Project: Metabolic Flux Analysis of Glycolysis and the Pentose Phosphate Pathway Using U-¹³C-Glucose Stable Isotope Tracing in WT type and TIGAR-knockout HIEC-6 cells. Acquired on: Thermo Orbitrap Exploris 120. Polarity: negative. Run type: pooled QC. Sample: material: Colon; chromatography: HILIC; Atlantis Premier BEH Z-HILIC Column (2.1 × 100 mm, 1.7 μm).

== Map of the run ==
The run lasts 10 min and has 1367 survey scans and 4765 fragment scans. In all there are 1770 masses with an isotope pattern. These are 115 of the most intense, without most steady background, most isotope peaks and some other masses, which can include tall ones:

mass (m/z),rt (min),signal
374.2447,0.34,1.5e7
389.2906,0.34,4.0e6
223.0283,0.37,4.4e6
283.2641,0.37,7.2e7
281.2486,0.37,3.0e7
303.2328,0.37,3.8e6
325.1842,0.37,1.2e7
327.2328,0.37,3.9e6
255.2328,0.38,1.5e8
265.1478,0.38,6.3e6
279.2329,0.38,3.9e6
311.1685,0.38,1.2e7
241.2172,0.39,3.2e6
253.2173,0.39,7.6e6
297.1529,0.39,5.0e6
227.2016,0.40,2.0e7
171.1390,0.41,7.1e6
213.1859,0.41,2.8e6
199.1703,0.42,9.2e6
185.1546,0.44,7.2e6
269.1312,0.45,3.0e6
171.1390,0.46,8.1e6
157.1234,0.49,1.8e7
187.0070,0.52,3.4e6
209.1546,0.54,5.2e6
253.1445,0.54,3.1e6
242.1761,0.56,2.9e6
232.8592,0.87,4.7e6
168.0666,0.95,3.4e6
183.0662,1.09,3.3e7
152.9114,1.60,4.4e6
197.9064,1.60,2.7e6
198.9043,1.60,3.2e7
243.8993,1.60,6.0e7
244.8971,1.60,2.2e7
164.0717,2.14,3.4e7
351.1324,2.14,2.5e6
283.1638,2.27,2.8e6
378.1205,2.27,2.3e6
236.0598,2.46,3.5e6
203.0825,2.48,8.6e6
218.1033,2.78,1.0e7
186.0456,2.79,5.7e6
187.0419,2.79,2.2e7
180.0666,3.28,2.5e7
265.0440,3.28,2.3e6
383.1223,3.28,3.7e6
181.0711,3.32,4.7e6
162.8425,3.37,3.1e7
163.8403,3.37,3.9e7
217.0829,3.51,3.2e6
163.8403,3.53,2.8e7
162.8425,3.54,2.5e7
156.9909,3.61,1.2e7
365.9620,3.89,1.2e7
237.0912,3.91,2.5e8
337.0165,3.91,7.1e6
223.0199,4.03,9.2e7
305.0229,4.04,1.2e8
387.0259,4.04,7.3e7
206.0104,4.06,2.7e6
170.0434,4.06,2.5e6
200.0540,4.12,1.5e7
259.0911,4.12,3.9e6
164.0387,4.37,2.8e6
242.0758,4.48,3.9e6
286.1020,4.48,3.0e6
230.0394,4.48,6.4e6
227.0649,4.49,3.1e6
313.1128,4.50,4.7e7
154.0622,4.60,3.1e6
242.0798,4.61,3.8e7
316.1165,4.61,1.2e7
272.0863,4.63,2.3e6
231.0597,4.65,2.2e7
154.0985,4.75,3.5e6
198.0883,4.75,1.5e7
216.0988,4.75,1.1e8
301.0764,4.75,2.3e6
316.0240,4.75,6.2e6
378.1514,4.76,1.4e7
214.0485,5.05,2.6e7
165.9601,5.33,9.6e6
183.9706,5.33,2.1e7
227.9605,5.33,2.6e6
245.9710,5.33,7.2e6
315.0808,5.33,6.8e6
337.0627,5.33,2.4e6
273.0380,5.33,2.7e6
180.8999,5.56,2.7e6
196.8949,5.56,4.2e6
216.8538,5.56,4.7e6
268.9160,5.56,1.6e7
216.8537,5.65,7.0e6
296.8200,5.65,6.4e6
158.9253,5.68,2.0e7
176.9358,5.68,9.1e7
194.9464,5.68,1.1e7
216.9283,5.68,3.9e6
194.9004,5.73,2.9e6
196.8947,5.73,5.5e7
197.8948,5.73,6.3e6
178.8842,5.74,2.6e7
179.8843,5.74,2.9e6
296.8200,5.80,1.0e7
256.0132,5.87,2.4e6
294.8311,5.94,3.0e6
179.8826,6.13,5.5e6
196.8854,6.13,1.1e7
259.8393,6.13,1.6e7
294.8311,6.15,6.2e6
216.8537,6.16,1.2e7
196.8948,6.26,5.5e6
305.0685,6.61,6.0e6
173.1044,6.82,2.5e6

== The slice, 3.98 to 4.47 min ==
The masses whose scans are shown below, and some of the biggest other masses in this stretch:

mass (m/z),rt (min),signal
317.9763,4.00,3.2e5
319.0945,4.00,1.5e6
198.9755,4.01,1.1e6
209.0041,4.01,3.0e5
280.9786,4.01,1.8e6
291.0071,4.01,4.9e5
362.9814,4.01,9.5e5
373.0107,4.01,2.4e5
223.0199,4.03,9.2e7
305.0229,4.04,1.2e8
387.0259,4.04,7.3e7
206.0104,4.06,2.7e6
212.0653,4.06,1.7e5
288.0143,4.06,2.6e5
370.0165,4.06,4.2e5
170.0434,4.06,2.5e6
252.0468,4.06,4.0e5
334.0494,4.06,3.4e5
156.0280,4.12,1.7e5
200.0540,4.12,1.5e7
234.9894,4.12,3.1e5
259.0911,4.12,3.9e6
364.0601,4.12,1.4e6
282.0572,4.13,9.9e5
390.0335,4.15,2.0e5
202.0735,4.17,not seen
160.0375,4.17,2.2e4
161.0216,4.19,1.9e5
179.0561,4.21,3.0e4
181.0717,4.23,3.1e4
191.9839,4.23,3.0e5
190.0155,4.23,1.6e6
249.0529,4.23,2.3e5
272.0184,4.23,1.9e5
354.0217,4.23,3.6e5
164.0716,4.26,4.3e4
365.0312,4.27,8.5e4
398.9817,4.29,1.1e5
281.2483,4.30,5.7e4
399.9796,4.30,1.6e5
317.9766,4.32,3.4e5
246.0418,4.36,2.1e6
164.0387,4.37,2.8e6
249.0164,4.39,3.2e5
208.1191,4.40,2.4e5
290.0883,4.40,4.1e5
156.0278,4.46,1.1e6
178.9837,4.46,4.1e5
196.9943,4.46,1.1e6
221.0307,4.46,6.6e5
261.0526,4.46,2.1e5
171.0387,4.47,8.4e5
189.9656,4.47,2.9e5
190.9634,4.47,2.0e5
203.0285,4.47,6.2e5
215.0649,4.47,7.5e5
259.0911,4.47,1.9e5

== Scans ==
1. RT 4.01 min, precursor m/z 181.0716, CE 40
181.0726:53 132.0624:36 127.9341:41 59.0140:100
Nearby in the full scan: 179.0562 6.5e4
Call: C6H13O6-; most likely C6H14O6 as [M-H]-. No structure assigned. (p = 0.98).
Assigned peaks:
  59.0140: C2H3O2-
  181.0726: precursor
Structure candidates for C6H14O6 [M-H]-, most likely first:
  0.36 Mannitol, OCC(O)C(O)C(O)C(O)CO
  0.64 something else

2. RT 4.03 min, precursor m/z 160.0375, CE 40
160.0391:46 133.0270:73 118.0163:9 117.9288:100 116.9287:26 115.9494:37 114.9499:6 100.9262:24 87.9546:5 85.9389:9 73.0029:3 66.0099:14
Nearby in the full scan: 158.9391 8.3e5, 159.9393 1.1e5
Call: Ion formula probably C5H2N7-. Much of the strong signal is not assigned to this ion.

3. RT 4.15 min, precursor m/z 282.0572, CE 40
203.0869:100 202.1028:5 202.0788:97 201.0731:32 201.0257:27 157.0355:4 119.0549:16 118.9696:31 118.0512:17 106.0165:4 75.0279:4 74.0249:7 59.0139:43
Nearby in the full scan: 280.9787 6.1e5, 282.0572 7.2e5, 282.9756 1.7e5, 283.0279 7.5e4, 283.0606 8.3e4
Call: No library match. Formula: undetermined.

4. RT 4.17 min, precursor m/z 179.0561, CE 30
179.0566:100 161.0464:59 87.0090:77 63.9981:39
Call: C6H11O6-; most likely C6H12O6 as [M-H]-. No structure assigned. (p = 0.95).
Assigned peaks:
  87.0090: C3H3O3- (C3H8O3 lost)
  161.0464: C6H9O5- (H2O lost)
  179.0566: precursor
Structure candidates for C6H12O6 [M-H]-, most likely first:
  0.36 myo-Inositol, OC1C(O)C(O)C(O)C(O)C1O
  0.04 3-deoxy-arabino-hexonic acid, O=C(O)C(O)CC(O)C(O)CO
  0.60 something else

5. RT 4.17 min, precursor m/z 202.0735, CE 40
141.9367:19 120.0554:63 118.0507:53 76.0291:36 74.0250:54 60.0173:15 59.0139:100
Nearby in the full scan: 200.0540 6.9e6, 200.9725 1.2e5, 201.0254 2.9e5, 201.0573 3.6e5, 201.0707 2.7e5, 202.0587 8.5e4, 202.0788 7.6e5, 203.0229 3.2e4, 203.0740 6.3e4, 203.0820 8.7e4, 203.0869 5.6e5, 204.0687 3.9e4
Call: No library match. Formula: undetermined.

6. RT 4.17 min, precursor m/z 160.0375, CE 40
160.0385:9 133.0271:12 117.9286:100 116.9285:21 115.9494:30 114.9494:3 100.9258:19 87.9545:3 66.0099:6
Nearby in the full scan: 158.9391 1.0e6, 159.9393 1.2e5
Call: Ion formula probably C5H2N7-. Much of the strong signal is not assigned to this ion.

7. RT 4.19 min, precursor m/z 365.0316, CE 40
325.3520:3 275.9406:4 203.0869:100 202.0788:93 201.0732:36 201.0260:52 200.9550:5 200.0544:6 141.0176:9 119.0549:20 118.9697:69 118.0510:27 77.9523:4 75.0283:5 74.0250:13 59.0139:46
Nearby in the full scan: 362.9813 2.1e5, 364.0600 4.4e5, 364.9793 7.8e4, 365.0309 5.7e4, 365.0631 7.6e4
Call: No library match. Formula: undetermined. The spectrum may be mixed.

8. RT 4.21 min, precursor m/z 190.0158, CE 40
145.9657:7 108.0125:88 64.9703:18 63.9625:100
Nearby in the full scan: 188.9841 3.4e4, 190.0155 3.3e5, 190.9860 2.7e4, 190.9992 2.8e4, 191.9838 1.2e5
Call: Ion formula probably C4H7F3NO2S-. (p = 0.57).
Assigned peaks:
  64.9703: HO2S-
  108.0125: C2H6NO2S- (C2HF3 lost)
Structure candidates for C4H8F3NO2S [M-H]-, most likely first:
  0.11 2,2,2-trifluoro-N,N-dimethylethanesulfonamide, CN(C)S(=O)(=O)CC(F)(F)F
  0.07 CN(C)S(=O)(=O)C(F)C(F)F (in silico)
  0.82 something else

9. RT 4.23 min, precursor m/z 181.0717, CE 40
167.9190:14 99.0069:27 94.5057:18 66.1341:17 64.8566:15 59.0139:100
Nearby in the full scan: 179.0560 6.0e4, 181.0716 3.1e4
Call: C6H13O6-; most likely C6H14O6 as [M-H]-. No structure assigned. (p = 0.98).
Assigned peaks:
  59.0139: C2H3O2-
Structure candidates for C6H14O6 [M-H]-, most likely first:
  0.30 Mannitol, OCC(O)C(O)C(O)C(O)CO
  0.70 something else

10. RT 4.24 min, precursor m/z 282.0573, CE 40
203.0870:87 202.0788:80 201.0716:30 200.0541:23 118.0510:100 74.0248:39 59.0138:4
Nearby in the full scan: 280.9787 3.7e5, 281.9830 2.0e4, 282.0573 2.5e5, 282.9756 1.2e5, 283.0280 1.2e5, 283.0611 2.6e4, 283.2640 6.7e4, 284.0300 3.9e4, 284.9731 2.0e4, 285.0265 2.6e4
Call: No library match. Formula: undetermined.

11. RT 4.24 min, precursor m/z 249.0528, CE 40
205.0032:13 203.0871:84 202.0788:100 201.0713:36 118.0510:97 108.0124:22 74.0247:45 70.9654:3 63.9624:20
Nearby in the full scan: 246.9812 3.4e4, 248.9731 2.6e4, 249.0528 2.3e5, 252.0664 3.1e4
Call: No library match. Formula: undetermined.

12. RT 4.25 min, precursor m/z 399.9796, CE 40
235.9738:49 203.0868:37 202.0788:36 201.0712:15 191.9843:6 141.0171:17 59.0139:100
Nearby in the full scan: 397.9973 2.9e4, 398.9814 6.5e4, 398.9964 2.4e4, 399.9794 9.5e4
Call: Reads as salt cluster ion (C8H14NO10PNa2K-). (p = 0.84)

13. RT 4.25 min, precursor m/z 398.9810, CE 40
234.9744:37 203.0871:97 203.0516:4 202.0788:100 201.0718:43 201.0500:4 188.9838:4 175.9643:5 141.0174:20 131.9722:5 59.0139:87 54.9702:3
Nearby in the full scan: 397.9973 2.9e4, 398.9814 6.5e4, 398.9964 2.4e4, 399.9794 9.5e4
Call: Reads as copper adduct ion (CuC12H16O9S-). (p = 0.55)

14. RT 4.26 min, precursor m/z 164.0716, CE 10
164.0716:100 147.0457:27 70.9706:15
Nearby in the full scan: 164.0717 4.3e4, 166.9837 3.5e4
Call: [M-H]- of C9H11NO2, probably Phenylalanine, NC(Cc1ccccc1)C(=O)O. This scan alone may not settle the call. (p = 0.81).
Assigned peaks:
  147.0457: C9H7O2- (NH3 lost)
  164.0716: precursor
Structure candidates for C9H11NO2 [M-H]-, most likely first:
  0.81 Phenylalanine, NC(Cc1ccccc1)C(=O)O
  0.19 something else

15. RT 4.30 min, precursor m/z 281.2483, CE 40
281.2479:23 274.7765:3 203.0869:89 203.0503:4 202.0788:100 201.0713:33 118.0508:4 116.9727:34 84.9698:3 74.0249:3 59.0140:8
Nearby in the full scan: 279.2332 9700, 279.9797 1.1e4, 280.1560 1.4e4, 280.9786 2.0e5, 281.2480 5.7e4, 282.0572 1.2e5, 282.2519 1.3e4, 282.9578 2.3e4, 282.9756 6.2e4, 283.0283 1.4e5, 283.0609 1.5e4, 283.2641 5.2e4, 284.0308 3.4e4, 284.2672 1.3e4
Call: The ion is C18H33O2-. Much of the strong signal is not assigned to this ion. The spectrum may be mixed.

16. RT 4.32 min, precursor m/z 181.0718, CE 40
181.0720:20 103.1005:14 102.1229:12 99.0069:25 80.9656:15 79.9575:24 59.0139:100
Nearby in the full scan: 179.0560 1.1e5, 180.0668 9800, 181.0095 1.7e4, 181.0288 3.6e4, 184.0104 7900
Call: The ion is C6H13O6-. (p = 0.95).
Assigned peaks:
  59.0139: C2H3O2-
  181.0720: precursor
Structure candidates, most likely first:
  0.17 Mannitol, OCC(O)C(O)C(O)C(O)CO as [M-H]-
  0.03 3,3-dimethoxypropane-1,2-diol, COC(OC)C(O)CO as [M+HCOO]-
  0.80 something else

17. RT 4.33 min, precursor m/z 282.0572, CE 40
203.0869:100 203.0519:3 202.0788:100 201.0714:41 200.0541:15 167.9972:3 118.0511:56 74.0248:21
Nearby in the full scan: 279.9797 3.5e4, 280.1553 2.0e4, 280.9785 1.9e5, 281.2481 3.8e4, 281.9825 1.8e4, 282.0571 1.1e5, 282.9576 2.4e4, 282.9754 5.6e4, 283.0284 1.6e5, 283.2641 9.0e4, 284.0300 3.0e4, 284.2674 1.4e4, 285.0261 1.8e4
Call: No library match. Formula: undetermined.

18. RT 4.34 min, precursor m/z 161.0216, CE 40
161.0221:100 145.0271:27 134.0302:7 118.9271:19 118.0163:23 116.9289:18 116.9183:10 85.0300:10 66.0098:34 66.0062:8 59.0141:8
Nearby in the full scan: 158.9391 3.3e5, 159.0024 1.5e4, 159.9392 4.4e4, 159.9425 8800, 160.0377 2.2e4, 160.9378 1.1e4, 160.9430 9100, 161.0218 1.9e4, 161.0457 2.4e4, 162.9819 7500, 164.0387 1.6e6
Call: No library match. Formula: undetermined. Precursor loses HNCO to 118.0163. The spectrum may be mixed.

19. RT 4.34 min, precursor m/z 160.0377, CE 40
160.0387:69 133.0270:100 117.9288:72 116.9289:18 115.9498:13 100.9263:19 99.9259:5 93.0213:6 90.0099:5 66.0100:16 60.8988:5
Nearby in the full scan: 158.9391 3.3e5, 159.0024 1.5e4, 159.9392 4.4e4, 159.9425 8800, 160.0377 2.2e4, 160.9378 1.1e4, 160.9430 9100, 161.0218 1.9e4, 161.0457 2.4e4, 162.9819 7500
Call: Ion formula probably C5H2N7-. The spectrum may be mixed.

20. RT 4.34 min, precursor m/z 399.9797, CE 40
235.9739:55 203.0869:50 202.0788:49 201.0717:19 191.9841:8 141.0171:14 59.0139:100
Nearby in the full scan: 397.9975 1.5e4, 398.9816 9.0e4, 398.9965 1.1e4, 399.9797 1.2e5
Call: Reads as salt cluster ion (C8H14NO10PNa2K-). (p = 0.84)

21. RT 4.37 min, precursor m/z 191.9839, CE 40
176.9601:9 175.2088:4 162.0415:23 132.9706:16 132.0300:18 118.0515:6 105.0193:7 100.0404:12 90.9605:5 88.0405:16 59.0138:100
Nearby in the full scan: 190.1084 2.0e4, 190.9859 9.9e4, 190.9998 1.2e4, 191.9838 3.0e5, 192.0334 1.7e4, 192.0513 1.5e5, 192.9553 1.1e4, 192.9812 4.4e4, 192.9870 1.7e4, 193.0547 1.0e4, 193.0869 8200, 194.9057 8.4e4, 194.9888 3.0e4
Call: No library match. Formula: undetermined.

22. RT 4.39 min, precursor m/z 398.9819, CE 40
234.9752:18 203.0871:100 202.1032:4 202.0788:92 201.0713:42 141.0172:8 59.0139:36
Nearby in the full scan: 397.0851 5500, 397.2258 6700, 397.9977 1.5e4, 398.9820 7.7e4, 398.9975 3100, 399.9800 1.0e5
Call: Reads as copper adduct ion (CuC12H16O9S-). (p = 0.55)

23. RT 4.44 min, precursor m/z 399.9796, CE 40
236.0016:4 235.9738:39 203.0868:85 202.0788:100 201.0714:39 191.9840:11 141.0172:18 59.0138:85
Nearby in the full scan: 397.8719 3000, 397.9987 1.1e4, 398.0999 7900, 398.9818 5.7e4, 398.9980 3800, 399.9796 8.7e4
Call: Reads as salt cluster ion (C8H14NO10PNa2K-). (p = 0.84)

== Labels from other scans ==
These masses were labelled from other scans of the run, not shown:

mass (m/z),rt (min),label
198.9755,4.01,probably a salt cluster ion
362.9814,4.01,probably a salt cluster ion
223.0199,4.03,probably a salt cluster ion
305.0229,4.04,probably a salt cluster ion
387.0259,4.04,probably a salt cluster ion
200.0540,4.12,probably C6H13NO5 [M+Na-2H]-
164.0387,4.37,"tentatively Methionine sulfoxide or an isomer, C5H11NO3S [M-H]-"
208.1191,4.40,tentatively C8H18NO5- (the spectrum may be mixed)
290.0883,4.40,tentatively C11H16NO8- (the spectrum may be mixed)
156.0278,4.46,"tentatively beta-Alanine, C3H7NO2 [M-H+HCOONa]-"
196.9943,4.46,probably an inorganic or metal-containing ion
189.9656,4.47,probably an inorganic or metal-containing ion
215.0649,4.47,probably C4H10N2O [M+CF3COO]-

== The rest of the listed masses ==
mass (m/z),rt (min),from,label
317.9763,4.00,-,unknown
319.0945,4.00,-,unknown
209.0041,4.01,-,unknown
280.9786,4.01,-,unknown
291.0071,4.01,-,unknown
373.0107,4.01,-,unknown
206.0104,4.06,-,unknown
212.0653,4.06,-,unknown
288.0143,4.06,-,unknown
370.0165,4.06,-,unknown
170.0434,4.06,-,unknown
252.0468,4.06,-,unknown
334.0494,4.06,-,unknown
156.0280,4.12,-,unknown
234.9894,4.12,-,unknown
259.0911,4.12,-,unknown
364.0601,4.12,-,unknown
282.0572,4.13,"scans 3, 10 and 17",unknown
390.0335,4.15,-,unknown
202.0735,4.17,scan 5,unknown
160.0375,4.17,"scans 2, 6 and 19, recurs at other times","tentatively C5H2N7- (the spectrum may be mixed) (perhaps background, or a peak's tail)"
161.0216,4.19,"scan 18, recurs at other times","unknown (perhaps background, or a peak's tail)"
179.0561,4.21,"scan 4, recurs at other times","probably C6H12O6 [M-H]- (perhaps background, or a peak's tail)"
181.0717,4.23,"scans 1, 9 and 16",probably C6H14O6 [M-H]-
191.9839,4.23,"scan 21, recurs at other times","unknown (perhaps background, or a peak's tail)"
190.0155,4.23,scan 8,tentatively C4H7F3NO2S-
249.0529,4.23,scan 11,unknown
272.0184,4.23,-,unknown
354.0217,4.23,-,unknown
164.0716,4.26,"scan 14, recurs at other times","likely Phenylalanine, C9H11NO2 [M-H]- (perhaps background, or a peak's tail)"
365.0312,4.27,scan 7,unknown
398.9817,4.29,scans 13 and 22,probably a copper adduct ion
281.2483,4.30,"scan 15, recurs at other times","probably C18H33O2- (the spectrum may be mixed) (perhaps background, or a peak's tail)"
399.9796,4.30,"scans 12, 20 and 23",probably a salt cluster ion
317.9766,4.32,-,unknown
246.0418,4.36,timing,probably [M-H+CH3COONa]- of the molecule that gives 164.0387 (tentatively Methionine sulfoxide or an isomer)
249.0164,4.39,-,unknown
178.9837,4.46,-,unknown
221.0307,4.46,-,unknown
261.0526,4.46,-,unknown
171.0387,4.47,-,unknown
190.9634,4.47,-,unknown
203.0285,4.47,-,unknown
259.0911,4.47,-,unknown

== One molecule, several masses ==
- At 4.37 min, 2 masses probably come from one molecule, tentatively Methionine sulfoxide or an isomer (C5H11NO3S): 164.0387 [M-H]- and 246.0418 [M-H+CH3COONa]-.